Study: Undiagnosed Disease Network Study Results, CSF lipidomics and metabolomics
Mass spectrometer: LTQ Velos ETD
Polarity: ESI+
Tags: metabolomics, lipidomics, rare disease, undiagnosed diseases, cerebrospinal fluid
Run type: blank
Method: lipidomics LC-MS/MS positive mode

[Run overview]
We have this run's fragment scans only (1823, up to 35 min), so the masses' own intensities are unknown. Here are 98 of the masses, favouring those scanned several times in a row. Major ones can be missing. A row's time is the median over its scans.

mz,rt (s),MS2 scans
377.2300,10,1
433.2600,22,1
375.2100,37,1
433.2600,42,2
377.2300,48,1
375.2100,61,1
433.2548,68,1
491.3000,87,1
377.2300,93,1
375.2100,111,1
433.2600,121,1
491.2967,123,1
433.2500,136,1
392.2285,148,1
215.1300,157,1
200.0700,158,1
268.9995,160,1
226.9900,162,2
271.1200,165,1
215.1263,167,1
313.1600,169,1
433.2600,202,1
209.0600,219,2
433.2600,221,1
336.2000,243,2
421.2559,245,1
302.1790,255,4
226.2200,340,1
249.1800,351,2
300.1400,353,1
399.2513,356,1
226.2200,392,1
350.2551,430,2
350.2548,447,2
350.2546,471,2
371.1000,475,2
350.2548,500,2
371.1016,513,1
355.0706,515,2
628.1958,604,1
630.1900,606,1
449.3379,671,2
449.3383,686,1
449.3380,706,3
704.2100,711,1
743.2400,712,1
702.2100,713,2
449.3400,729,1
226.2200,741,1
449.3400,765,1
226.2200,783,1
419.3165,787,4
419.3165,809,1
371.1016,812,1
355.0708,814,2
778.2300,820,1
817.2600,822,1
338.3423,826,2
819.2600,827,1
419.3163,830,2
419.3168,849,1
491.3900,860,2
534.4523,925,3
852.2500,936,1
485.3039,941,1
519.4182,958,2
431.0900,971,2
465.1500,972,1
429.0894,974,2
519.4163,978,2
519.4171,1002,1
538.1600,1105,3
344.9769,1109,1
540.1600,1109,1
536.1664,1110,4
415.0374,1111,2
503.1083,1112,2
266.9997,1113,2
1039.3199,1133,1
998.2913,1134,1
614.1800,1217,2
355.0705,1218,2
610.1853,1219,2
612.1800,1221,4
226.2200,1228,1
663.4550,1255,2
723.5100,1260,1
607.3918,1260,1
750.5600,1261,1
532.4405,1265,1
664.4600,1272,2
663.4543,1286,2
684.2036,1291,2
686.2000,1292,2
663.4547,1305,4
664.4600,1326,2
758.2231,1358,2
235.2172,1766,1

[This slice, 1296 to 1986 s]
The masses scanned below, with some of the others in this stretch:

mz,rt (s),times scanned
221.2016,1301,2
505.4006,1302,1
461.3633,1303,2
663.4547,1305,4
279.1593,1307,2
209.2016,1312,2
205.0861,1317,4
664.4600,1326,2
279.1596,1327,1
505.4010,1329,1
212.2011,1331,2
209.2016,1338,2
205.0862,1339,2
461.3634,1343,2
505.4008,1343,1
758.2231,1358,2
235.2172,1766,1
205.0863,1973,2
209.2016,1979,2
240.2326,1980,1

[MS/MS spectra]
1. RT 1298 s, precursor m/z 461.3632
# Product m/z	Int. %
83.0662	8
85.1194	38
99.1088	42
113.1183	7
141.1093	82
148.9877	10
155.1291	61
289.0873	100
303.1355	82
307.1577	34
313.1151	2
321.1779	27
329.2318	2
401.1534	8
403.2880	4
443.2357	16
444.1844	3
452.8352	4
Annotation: Tentative composition C29H49O4+. This scan alone may not settle the call. Some main peaks are unassigned, so the spectrum may be mixed.

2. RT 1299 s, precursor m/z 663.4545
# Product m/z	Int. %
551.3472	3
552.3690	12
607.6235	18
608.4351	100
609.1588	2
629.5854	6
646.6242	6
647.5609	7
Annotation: [M+H]+ of C42H63O4P, probably Tris(2,4-di-tert-butylphenyl)phosphate, CC(C)(C)c1ccc(OP(=O)(Oc2ccc(C(C)(C)C)cc2C(C)(C)C)Oc2ccc(C(C)(C)C)cc2C(C)(C)C)c(C(C)(C)C)c1. Class: Organic phosphoric acids and derivatives. This scan alone may not settle the call.
Possible structures for C42H63O4P [M+H]+ (probability):
Tris(2,4-di-tert-butylphenyl)phosphate, CC(C)(C)c1ccc(OP(=O)(Oc2ccc(C(C)(C)C)cc2C(C)(C)C)Oc2ccc(C(C)(C)C)cc2C(C)(C)C)c(C(C)(C)C)c1 (77%)
other (23%)

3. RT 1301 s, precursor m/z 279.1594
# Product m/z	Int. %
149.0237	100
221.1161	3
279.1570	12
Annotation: Likely formula C16H22O4 ([M+H]+, ion C16H23O4+).
Possible structures for C16H22O4 [M+H]+ (probability):
Diisobutyl phthalate, CC(C)COC(=O)c1ccccc1C(=O)OCC(C)C (23%)
Dibutyl phthalate, CCCCOC(=O)c1ccccc1C(=O)OCCCC (6%)
Octyl hydrogen phthalate, CCCCCCCCOC(=O)c1ccccc1C(=O)O (6%)
other (65%)
Peak formulas, by exact mass:
279.1570 = precursor
149.0237 = C8H5O3+

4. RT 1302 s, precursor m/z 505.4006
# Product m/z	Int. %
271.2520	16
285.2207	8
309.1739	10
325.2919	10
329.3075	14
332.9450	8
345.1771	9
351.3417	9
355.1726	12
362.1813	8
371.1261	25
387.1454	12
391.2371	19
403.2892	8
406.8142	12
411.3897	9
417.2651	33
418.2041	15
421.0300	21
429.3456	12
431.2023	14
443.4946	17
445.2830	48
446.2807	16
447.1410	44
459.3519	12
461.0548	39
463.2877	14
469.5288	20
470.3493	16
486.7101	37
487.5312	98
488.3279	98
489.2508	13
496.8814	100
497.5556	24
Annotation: Tentative composition C30H53N2O4+. This scan alone may not settle the call.

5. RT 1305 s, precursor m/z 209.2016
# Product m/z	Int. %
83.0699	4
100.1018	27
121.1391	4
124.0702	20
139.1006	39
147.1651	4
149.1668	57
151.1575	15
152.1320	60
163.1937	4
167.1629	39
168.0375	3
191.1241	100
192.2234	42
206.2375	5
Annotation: Ion formula C13H25N2+; adduct and structure open. This scan alone may not settle the call.

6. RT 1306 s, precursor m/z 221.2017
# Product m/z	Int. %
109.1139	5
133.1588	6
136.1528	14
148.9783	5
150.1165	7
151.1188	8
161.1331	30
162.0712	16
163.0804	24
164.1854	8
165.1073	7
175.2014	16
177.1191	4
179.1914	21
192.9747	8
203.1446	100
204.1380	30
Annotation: Precursor loses C2H2O to 179.1914. Low-mass fragments fit 161.1331 C12H17+. No formula scored well. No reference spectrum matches.

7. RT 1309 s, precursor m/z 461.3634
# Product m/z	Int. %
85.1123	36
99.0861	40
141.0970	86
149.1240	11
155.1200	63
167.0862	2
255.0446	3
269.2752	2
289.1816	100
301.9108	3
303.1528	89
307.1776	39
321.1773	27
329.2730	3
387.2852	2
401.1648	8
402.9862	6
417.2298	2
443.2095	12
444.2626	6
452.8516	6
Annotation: Tentative composition C29H49O4+. This scan alone may not settle the call. Some main peaks are unassigned, so the spectrum may be mixed.

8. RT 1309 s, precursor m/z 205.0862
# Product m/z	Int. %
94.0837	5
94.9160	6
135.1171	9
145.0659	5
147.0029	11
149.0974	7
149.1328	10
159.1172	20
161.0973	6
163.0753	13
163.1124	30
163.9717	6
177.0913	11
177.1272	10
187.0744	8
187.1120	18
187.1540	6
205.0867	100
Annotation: Tentative composition C12H13O3+.

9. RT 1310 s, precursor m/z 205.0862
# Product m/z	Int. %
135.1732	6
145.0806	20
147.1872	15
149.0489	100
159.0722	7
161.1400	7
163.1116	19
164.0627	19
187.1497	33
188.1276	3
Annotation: Tentative composition C12H13O3+. This scan alone may not settle the call. Some main peaks are unassigned, so the spectrum may be mixed.

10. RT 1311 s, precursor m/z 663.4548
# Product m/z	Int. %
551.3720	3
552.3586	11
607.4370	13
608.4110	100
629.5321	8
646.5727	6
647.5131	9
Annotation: [M+H]+ of C42H63O4P, probably Tris(2,4-di-tert-butylphenyl)phosphate, CC(C)(C)c1ccc(OP(=O)(Oc2ccc(C(C)(C)C)cc2C(C)(C)C)Oc2ccc(C(C)(C)C)cc2C(C)(C)C)c(C(C)(C)C)c1. This scan alone may not settle the call.
Possible structures for C42H63O4P [M+H]+ (probability):
Tris(2,4-di-tert-butylphenyl)phosphate, CC(C)(C)c1ccc(OP(=O)(Oc2ccc(C(C)(C)C)cc2C(C)(C)C)Oc2ccc(C(C)(C)C)cc2C(C)(C)C)c(C(C)(C)C)c1 (77%)
other (23%)

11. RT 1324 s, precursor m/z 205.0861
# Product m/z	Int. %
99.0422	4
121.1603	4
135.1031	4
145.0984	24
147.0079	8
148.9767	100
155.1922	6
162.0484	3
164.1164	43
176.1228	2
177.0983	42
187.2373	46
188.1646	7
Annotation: Tentative composition C12H13O3+. This scan alone may not settle the call. Some main peaks are unassigned, so the spectrum may be mixed.

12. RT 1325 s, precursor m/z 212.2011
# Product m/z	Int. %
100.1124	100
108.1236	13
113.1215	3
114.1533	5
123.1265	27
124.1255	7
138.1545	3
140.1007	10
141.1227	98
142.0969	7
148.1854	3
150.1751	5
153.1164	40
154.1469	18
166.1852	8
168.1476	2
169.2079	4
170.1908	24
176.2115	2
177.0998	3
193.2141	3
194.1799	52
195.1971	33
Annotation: Precursor loses C2H2O to 170.1908. Low-mass fragments fit 170.1908 C11H24N+, 100.1124 C6H14N+. No formula scored well. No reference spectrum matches.

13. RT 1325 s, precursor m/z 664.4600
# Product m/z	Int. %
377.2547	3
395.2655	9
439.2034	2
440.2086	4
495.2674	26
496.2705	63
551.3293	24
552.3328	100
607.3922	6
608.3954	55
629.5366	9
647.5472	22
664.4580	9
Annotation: Tentatively Tris(2,4-di-tert-butylphenyl)phosphate, CC(C)(C)c1ccc(OP(=O)(Oc2ccc(C(C)(C)C)cc2C(C)(C)C)Oc2ccc(C(C)(C)C)cc2C(C)(C)C)c(C(C)(C)C)c1 (C42H63O4P, [M+H]+). The selected precursor is its M+1 isotope peak.

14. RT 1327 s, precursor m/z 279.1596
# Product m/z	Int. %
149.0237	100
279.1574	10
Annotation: Likely formula C16H22O4 ([M+H]+, ion C16H23O4+). This scan alone may not settle the call.
Possible structures for C16H22O4 [M+H]+ (probability):
Octyl hydrogen phthalate, CCCCCCCCOC(=O)c1ccccc1C(=O)O (29%)
Diisobutyl phthalate, CC(C)COC(=O)c1ccccc1C(=O)OCC(C)C (5%)
Dibutyl phthalate, CCCCOC(=O)c1ccccc1C(=O)OCCCC (5%)
other (61%)
Peak formulas, by exact mass:
279.1574 = precursor
149.0237 = C8H5O3+

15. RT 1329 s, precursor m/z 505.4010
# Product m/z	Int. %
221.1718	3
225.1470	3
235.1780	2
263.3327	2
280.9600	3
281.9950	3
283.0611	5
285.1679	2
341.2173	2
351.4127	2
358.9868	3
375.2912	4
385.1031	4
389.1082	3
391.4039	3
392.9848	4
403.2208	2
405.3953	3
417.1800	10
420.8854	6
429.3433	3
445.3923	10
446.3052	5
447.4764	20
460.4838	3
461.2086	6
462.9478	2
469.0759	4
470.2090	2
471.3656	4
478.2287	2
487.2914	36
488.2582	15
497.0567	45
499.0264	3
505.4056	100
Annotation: Tentative composition C30H53N2O4+. This scan alone may not settle the call.

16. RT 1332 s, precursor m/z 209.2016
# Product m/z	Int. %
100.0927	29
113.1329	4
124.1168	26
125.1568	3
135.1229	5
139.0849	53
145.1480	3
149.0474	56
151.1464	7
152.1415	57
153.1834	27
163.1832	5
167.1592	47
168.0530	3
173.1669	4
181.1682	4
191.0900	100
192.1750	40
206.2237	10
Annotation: Ion formula C13H25N2+; adduct and structure open. This scan alone may not settle the call.

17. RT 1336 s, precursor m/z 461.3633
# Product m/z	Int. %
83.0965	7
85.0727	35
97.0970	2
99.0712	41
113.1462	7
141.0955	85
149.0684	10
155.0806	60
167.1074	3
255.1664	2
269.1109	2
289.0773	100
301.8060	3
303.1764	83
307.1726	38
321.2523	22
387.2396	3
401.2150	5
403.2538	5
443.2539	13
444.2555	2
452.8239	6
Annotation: Ion formula C29H49O4+; adduct and structure open. This scan alone may not settle the call. Some main peaks are unassigned, so the spectrum may be mixed.

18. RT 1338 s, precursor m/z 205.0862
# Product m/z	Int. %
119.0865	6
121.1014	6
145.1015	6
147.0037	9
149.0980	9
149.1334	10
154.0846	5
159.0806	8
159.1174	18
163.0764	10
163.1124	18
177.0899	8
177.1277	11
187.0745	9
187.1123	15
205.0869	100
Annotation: Ion formula C12H13O3+; adduct and structure open. This scan alone may not settle the call.

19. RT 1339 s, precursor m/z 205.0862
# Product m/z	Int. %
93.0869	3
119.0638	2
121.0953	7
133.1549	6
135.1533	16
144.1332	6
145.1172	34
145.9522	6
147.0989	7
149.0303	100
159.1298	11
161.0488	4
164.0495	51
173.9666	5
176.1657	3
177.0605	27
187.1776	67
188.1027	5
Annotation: Ion formula C12H13O3+; adduct and structure open. This scan alone may not settle the call. Some main peaks are unassigned, so the spectrum may be mixed.

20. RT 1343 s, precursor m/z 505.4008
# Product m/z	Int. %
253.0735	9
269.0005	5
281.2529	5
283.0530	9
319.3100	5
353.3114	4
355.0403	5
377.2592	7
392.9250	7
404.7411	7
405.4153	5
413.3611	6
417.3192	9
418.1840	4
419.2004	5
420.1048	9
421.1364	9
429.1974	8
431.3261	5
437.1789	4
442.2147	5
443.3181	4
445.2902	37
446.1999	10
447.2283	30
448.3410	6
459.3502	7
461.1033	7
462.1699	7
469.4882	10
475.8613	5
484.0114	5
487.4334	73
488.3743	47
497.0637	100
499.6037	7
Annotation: Tentative composition C30H53N2O4+. This scan alone may not settle the call.

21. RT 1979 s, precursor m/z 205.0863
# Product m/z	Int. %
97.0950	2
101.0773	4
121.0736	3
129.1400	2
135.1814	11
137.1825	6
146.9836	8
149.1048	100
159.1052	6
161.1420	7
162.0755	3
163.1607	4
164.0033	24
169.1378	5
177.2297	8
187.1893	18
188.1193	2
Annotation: Tentative composition C12H13O3+. This scan alone may not settle the call. Some main peaks are unassigned, so the spectrum may be mixed.

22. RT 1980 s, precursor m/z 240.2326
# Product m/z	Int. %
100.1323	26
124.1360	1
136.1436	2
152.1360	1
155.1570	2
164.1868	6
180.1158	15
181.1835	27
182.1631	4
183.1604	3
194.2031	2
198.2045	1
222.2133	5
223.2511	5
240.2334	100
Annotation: Tentative composition C15H30NO+. This scan alone may not settle the call.

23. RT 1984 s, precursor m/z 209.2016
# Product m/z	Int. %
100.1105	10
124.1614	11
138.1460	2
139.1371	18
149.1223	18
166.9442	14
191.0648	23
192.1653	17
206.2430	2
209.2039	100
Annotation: Ion formula C13H25N2+; adduct and structure open. This scan alone may not settle the call.

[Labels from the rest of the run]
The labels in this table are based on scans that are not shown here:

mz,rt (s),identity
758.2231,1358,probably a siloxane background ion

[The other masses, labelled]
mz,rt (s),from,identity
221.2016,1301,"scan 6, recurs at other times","unknown (perhaps background, or a peak's tail)"
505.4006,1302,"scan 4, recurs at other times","tentatively C30H53N2O4+ (perhaps background, or a peak's tail)"
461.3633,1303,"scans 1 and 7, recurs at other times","tentatively C29H49O4+ (the spectrum may be mixed) (perhaps background, or a peak's tail)"
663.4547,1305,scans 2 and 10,"likely Tris(2,4-di-tert-butylphenyl)phosphate, C42H63O4P [M+H]+, usually a lab contaminant"
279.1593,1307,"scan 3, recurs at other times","probably C16H22O4 [M+H]+ (perhaps background, or a peak's tail)"
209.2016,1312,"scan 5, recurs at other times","probably C13H25N2+ (perhaps background, or a peak's tail)"
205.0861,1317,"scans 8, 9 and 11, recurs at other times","tentatively C12H13O3+ (perhaps background, or a peak's tail)"
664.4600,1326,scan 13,perhaps an isotope peak of C42H64O4P+
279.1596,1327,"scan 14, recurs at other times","probably C16H22O4 [M+H]+ (perhaps background, or a peak's tail)"
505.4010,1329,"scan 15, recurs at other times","tentatively C30H53N2O4+ (perhaps background, or a peak's tail)"
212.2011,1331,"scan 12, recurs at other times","unknown (perhaps background, or a peak's tail)"
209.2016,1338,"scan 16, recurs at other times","probably C13H25N2+ (perhaps background, or a peak's tail)"
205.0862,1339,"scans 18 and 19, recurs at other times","probably C12H13O3+ (perhaps background, or a peak's tail)"
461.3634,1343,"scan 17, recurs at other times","probably C29H49O4+ (the spectrum may be mixed) (perhaps background, or a peak's tail)"
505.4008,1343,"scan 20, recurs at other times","tentatively C30H53N2O4+ (perhaps background, or a peak's tail)"
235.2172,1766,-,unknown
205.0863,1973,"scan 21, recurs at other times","tentatively C12H13O3+ (the spectrum may be mixed) (perhaps background, or a peak's tail)"
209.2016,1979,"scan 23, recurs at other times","probably C13H25N2+ (perhaps background, or a peak's tail)"
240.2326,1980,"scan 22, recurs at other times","tentatively C15H30NO+ (perhaps background, or a peak's tail)"